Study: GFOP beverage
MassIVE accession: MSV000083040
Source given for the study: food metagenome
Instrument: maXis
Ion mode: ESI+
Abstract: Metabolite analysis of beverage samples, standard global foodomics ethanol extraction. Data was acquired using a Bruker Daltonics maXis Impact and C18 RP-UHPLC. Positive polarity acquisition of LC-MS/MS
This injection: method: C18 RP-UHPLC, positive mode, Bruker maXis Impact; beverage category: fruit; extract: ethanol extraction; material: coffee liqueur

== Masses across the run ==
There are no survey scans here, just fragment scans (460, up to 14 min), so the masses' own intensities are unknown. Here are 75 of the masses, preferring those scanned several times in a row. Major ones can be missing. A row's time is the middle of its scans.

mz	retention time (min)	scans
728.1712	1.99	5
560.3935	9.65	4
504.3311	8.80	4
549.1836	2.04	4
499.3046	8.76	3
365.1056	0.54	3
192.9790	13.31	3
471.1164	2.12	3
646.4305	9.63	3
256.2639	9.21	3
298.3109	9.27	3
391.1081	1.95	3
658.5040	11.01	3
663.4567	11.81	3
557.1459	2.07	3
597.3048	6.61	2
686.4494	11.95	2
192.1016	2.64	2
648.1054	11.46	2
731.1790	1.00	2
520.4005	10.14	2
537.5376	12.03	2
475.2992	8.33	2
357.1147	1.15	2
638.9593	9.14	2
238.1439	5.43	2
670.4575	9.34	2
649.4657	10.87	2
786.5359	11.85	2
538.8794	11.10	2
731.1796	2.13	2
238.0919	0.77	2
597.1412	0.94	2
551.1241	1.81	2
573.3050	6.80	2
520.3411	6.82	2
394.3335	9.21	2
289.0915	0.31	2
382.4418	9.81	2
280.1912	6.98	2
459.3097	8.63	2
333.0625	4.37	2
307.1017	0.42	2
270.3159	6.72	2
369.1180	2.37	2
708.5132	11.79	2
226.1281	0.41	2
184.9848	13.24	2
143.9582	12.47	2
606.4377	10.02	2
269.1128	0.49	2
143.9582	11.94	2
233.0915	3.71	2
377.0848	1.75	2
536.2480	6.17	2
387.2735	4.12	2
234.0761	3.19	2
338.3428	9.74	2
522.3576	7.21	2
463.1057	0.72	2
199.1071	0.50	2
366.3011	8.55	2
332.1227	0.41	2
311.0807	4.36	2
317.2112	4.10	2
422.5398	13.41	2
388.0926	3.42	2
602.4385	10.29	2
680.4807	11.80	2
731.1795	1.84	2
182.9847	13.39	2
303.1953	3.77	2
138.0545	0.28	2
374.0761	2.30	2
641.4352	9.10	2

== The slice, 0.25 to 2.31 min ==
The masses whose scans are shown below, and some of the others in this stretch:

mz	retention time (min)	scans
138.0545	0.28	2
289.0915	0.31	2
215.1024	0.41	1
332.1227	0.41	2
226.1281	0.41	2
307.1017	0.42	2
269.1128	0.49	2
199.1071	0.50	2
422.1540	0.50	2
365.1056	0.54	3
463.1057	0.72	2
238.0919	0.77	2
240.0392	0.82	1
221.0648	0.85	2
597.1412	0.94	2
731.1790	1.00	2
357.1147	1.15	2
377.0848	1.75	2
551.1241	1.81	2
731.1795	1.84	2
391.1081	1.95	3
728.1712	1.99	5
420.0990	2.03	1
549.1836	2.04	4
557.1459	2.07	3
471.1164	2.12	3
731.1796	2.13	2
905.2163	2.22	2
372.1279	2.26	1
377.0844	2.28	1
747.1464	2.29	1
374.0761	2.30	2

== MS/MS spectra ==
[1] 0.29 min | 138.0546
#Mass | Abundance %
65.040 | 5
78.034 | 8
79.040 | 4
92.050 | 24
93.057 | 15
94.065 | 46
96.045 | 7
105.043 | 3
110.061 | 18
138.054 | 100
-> Ion formula C7H8NO2+; adduct and structure open. Likely class: Pyridines and derivatives.
Peak assignments:
  138.054 C7H8NO2+ (precursor)
  110.061 C6H8NO+ loss of CO
  96.045 C5H6NO+ loss of C2H2O
  94.065 C6H8N+ loss of CO2
  92.050 C6H6N+ loss of CH2O2
  78.034 C5H4N+ loss of C2H4O2
  65.040 C5H5+ loss of C2H3NO2

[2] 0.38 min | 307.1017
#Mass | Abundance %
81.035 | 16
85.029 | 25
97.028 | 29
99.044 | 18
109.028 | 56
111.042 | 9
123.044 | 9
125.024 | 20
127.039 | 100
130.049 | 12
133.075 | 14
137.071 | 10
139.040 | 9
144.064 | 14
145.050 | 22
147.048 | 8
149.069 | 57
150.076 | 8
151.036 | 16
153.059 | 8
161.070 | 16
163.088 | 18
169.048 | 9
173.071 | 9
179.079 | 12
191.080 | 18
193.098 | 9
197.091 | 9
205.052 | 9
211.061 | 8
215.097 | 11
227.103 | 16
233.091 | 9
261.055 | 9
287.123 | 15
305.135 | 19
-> Ion formula C12H19O9+; adduct and structure open.
Peak assignments:
  211.061 C10H11O5+
  169.048 C8H9O4+
  145.050 C6H9O4+
  139.040 C7H7O3+
  127.039 C6H7O3+
  125.024 C6H5O3+
  123.044 C7H7O2+
  109.028 C6H5O2+
  99.044 C5H7O2+
  97.028 C5H5O2+
  85.029 C4H5O2+
  81.035 C5H5O+

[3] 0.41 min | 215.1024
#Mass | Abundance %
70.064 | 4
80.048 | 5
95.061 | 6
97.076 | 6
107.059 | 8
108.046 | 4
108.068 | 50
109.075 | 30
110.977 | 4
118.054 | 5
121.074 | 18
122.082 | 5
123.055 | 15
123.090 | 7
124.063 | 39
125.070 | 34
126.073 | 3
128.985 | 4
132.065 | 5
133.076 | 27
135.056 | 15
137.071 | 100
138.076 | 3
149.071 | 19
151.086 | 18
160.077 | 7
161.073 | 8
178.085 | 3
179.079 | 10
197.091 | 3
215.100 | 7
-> Likely formula C9H14N2O4 ([M+H]+, ion C9H15N2O4+). Likely class: Diazines.
Peak assignments:
  215.100 C9H15N2O4+ (precursor)
  179.079 C9H11N2O2+ loss of 2 H2O
  151.086 C8H11N2O+ loss of CH2O2 + H2O
  149.071 C8H9N2O+
  137.071 C7H9N2O+ loss of C2H6O3
  135.056 C7H7N2O+
  133.076 C8H9N2+
  132.065 C5H10NO3+ loss of C4H5NO
  125.070 C6H9N2O+ loss of C3H6O3
  123.090 C7H11N2+ loss of C2H4O4
  123.055 C6H7N2O+ loss of C3H8O3
  122.082 C4H12NO3+ loss of C5H3NO
  121.074 C7H9N2+ loss of C2H6O4
  109.075 C6H9N2+
  107.059 C6H7N2+
  97.076 C5H9N2+
  95.061 C5H7N2+
  80.048 C5H6N+
  70.064 C4H8N+
Ranked candidates for C9H14N2O4 [M+H]+:
  1-(6-methylpyrazin-2-yl)butane-1,2,3,4-tetrol, Cc1cncc(C(O)C(O)C(O)CO)n1 (0.21)
  1-(5-methylpyrazin-2-yl)butane-1,2,3,4-tetrol, Cc1cnc(C(O)C(O)C(O)CO)cn1 (0.11)
  other (0.68)

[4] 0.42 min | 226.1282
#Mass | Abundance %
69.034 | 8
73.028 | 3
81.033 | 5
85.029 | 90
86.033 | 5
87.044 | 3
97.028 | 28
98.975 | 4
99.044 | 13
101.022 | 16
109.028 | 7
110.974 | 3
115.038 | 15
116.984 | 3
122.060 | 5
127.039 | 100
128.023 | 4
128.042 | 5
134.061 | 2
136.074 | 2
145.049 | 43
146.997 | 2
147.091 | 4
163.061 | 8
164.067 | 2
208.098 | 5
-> Likely formula C8H16O6 ([M+NH4]+, ion C8H20NO6+). Likely class: Organooxygen compounds.
Peak assignments:
  163.061 C6H11O5+
  145.049 C6H9O4+
  127.039 C6H7O3+
  115.038 C5H7O3+
  109.028 C6H5O2+
  101.022 C4H5O3+
  99.044 C5H7O2+
  97.028 C5H5O2+
  85.029 C4H5O2+
  81.033 C5H5O+
  69.034 C4H5O+
Ranked candidates for C8H16O6 [M+NH4]+:
  Eleutheroside C, CCOC1OC(CO)C(O)C(O)C1O (0.45)
  Ethyl beta-d-galactofuranoside, CCOC1OC(C(O)CO)C(O)C1O (0.13)
  other (0.42)

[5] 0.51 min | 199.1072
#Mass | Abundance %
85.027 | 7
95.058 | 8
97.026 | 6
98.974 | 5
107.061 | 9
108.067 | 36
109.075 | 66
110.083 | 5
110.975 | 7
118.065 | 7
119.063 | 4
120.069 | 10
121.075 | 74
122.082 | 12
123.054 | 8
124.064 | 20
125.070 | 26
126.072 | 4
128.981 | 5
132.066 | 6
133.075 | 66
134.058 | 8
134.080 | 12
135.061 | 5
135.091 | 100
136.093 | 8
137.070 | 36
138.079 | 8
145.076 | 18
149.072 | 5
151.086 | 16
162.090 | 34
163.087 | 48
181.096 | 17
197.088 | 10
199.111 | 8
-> Likely formula C9H14N2O3 ([M+H]+, ion C9H15N2O3+). Likely class: Diazines.
Peak assignments:
  181.096 C9H13N2O2+ loss of H2O
  163.087 C9H11N2O+ loss of 2 H2O
  151.086 C8H11N2O+ loss of CH4O2
  149.072 C8H9N2O+
  145.076 C9H9N2+ loss of 3 H2O
  137.070 C7H9N2O+ loss of C2H6O2
  135.091 C8H11N2+ loss of CH2O2 + H2O
  134.058 C8H8NO+
  133.075 C8H9N2+
  132.066 C5H10NO3+ loss of C4H5N
  125.070 C6H9N2O+ loss of C3H6O2
  123.054 C6H7N2O+ loss of C3H8O2
  122.082 C4H12NO3+ loss of C5H3N
  121.075 C7H9N2+ loss of C2H6O3
  118.065 C8H8N+
  109.075 C6H9N2+ loss of C3H6O3
  108.067 C3H10NO3+ loss of C6H5N
  107.061 C6H7N2+ loss of C3H8O3
  85.027 C4H5O2+
Ranked candidates for C9H14N2O3 [M+H]+:
  2-Methyl-3-(2',3',4'-trihydroxybutyl)pyrazine, Cc1nccnc1CC(O)C(O)CO (0.36)
  4-(6-methylpyrazin-2-yl)butane-1,2,3-triol, Cc1cncc(CC(O)C(O)CO)n1 (0.17)
  other (0.47)

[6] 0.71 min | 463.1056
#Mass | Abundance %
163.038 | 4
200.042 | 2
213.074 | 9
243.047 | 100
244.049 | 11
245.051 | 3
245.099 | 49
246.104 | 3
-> Likely formula C8H12O7 ([2M+Na]+, ion C16H24NaO14+). Likely class: Carboxylic acids and derivatives. Another ion of the same compound would help confirm this.

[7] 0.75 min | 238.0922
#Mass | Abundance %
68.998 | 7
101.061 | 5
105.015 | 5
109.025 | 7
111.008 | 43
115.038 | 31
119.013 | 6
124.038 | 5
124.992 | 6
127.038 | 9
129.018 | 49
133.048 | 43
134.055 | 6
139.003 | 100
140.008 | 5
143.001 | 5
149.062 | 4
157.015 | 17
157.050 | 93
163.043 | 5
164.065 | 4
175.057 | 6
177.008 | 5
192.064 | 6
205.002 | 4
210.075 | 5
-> Comes out with scan 6, and together they fit one molecule, C8H12O7, as [2M+Na]+ there and [M+NH4]+ here. The ion is then C8H16NO7+.
Peak assignments:
  157.050 C7H9O4+
  133.048 C5H9O4+
  129.018 C5H5O4+
  127.038 C6H7O3+
  115.038 C5H7O3+
  111.008 C5H3O3+
  101.061 C5H9O2+
  68.998 C3HO2+
Ranked candidates for C8H12O7 [M+NH4]+:
  2-(2-ethoxy-2-oxoethyl)-2-hydroxybutanedioic acid, CCOC(=O)CC(O)(CC(=O)O)C(=O)O (0.24)
  3-ethoxycarbonyl-3-hydroxypentanedioic acid, CCOC(=O)C(O)(CC(=O)O)CC(=O)O (0.06)
  other (0.70)

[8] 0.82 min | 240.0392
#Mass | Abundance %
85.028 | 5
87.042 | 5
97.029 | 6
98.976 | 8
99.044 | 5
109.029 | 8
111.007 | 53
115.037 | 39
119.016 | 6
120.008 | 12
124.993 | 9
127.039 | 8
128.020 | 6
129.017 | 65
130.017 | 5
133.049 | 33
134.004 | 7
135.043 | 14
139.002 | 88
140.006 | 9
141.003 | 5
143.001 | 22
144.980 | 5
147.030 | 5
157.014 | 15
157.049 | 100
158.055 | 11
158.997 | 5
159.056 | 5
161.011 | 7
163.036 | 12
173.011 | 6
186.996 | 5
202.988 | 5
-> Formula C7H8F3N3OS ([M+H]+), rings plus double bonds: 4. No structure assigned.
Peak assignments:
  139.002 C4H5F2OS+
  135.043 C6H6F3+
  127.039 C4H9F2S+
  111.007 C3H5F2S+

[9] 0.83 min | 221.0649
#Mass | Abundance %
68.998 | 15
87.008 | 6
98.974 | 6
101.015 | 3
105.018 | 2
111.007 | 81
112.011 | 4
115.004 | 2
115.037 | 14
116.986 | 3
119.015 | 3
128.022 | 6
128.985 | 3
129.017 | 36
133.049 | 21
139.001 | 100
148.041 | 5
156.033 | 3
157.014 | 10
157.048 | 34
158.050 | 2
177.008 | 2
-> Likely formula C8H12O7 ([M+H]+, ion C8H13O7+). Likely class: Carboxylic acids and derivatives.
Peak assignments:
  157.048 C7H9O4+ loss of CH2O2 + H2O
  157.014 C6H5O5+
  133.049 C5H9O4+ loss of C3H4O3
  129.017 C5H5O4+ loss of C3H8O3
  115.037 C5H7O3+
  111.007 C5H3O3+
  87.008 C3H3O3+
  68.998 C3HO2+
Ranked candidates for C8H12O7 [M+H]+:
  2-(2-ethoxy-2-oxoethyl)-2-hydroxybutanedioic acid, CCOC(=O)CC(O)(CC(=O)O)C(=O)O (0.40)
  Citronensauredimethylester, COC(=O)CC(O)(CC(=O)OC)C(=O)O (0.04)
  3-ethoxycarbonyl-3-hydroxypentanedioic acid, CCOC(=O)C(O)(CC(=O)O)CC(=O)O (0.03)
  other (0.53)

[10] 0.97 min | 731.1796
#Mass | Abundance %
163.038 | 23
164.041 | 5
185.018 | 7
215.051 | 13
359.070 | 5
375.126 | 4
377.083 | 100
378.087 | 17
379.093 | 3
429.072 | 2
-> Ion formula C32H36NaO18+; adduct and structure open. Likely class: Organooxygen compounds.

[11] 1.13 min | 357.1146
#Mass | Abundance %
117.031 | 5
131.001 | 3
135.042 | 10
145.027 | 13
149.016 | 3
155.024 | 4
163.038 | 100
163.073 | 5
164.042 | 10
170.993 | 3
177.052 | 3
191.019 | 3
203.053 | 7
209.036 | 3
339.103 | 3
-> Likely formula C16H20O9 ([M+H]+, ion C16H21O9+).
Peak assignments:
  203.053 C8H11O6+
  163.038 C9H7O3+
  145.027 C9H5O2+

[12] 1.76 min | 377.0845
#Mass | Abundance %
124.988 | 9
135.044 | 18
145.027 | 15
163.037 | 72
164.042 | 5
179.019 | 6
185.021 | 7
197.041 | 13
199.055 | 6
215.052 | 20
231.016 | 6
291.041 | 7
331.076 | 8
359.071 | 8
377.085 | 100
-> Level 3: C16H18O9 | [M+Na]+ | Chlorogenic Acid or isomer | O=C(C=Cc1ccc(O)c(O)c1)OC1CC(O)(C(=O)O)CC(O)C1O Alternative with the same formula: Cryptochlorogenic acid (O=C(C=Cc1ccc(O)c(O)c1)OC1C(O)CC(O)(C(=O)O)CC1O). Compound class: Organic oxygen compounds / Organooxygen compounds.
Peak assignments:
  377.085 C16H18NaO9+ (precursor)
  215.052 C7H12NaO6+
  197.041 C7H10NaO5+
  185.021 C9H6NaO3+
  135.044 C8H7O2+

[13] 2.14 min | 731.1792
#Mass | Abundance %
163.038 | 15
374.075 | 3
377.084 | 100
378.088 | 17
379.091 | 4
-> Ion formula C32H36NaO18+; adduct and structure open. Likely class: Organooxygen compounds.
Peak assignments:
  163.038 C9H7O3+

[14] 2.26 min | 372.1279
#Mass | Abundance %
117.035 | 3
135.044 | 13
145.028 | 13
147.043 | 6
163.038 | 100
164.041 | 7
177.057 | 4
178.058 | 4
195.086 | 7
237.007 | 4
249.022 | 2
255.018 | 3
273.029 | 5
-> Likely formula C16H18O9 ([M+NH4]+, ion C16H22NO9+). Likely class: Cinnamic acids and derivatives.
Peak assignments:
  195.086 C7H15O6+
  163.038 C9H7O3+
  147.043 C9H7O2+
  145.028 C9H5O2+
  135.044 C8H7O2+
Ranked candidates for C16H18O9 [M+NH4]+:
  Chlorogenic Acid, O=C(C=Cc1ccc(O)c(O)c1)OC1CC(O)(C(=O)O)CC(O)C1O (0.10)
  other (0.90)

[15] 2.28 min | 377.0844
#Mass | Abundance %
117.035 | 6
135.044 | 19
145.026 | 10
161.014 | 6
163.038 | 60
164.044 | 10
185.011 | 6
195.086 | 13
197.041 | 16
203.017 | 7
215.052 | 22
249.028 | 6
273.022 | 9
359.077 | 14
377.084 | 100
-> Comes out with scan 14, and the two masses fit one molecule, C16H18O9, as [M+NH4]+ there and [M+Na]+ here. [M+Na]+ of C16H18O9. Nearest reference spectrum Chlorogenic Acid, O=C(C=Cc1ccc(O)c(O)c1)OC1CC(O)(C(=O)O)CC(O)C1O; the fit is partial, so an isomer is as likely. Ambiguous: Cryptochlorogenic acid (O=C(C=Cc1ccc(O)c(O)c1)OC1C(O)CC(O)(C(=O)O)CC1O) fits too.
Peak assignments:
  377.084 C16H18NaO9+ (precursor)
  215.052 C7H12NaO6+
  197.041 C7H10NaO5+
  145.026 C7H6NaO2+
  135.044 C8H7O2+
  117.035 C8H5O+

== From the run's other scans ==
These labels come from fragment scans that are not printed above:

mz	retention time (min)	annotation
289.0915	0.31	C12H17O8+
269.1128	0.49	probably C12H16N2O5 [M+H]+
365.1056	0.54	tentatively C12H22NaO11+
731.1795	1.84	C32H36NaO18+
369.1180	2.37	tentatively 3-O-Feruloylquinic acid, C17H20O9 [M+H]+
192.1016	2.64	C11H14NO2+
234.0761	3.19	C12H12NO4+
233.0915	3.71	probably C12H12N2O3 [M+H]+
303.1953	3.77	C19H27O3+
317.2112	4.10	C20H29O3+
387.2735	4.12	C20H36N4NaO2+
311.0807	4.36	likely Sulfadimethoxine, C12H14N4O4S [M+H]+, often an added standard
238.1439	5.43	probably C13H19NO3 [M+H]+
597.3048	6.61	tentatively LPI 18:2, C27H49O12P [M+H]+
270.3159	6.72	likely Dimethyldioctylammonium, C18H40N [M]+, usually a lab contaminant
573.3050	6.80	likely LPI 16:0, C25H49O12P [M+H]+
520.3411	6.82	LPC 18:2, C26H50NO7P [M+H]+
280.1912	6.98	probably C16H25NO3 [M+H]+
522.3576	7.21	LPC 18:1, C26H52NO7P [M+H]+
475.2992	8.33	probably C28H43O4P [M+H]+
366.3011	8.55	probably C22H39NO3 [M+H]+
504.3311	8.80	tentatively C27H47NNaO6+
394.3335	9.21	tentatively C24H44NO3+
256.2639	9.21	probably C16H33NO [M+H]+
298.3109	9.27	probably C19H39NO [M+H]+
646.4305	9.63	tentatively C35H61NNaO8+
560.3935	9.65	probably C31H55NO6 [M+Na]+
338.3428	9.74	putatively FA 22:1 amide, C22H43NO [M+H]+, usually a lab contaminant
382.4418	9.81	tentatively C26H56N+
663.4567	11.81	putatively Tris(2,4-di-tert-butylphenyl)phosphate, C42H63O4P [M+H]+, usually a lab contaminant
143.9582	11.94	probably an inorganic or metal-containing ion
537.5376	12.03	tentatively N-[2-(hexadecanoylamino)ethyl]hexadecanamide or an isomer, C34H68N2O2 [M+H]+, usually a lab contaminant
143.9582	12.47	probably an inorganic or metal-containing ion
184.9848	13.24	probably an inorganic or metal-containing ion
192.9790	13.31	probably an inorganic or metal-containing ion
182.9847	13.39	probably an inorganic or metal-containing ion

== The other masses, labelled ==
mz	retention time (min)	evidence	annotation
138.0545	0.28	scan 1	C7H8NO2+
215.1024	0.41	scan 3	probably C9H14N2O4 [M+H]+
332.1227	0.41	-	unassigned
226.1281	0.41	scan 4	probably C8H16O6 [M+NH4]+
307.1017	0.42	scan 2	C12H19O9+
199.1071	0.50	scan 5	probably C9H14N2O3 [M+H]+
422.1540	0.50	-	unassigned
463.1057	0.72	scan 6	probably C8H12O7 [2M+Na]+
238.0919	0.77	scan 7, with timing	probably [M+NH4]+ of the molecule that gives 221.0648 (C8H12O7)
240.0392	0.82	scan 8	probably C7H8F3N3OS [M+H]+
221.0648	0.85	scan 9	probably C8H12O7 [M+H]+
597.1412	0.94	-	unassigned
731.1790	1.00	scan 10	C32H36NaO18+
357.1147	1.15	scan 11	probably C16H20O9 [M+H]+
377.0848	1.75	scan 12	tentatively Chlorogenic Acid or an isomer, C16H18O9 [M+Na]+
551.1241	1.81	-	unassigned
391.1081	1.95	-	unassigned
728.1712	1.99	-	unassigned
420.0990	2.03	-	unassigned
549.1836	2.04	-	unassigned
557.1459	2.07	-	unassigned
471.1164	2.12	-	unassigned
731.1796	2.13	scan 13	C32H36NaO18+
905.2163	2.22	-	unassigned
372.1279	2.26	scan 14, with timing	probably [M+NH4]+ of the molecule that gives 377.0844 (tentatively Chlorogenic Acid or an isomer)
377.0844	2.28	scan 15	tentatively Chlorogenic Acid or an isomer, C16H18O9 [M+Na]+
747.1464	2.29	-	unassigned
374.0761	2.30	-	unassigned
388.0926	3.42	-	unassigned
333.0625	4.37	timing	probably [M+Na]+ of the molecule that gives 311.0807 (likely Sulfadimethoxine), often an added standard
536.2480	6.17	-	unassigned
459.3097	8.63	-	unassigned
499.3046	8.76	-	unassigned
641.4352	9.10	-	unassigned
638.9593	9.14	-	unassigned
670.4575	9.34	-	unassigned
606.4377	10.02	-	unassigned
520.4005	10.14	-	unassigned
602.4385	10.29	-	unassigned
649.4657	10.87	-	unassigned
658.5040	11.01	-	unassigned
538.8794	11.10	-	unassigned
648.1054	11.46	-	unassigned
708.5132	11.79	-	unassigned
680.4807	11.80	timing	probably [M+NH4]+ of the molecule that gives 663.4567 (putatively Tris(2,4-di-tert-butylphenyl)phosphate), usually a lab contaminant
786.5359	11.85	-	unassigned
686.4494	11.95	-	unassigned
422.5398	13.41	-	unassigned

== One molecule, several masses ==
- At 0.85 min, 2 masses probably come from one molecule, C8H12O7: 221.0648 [M+H]+ and 238.0919 [M+NH4]+.
- At 2.28 min, 2 masses probably come from one molecule, tentatively Chlorogenic Acid or an isomer (C16H18O9): 377.0844 [M+Na]+ and 372.1279 [M+NH4]+.
- At 4.36 min, 2 masses probably come from one molecule, likely Sulfadimethoxine (C12H14N4O4S), often an added standard: 311.0807 [M+H]+ and 333.0625 [M+Na]+.
- At 11.81 min, 2 masses probably come from one molecule, putatively Tris(2,4-di-tert-butylphenyl)phosphate (C42H63O4P), usually a lab contaminant: 663.4567 [M+H]+ and 680.4807 [M+NH4]+.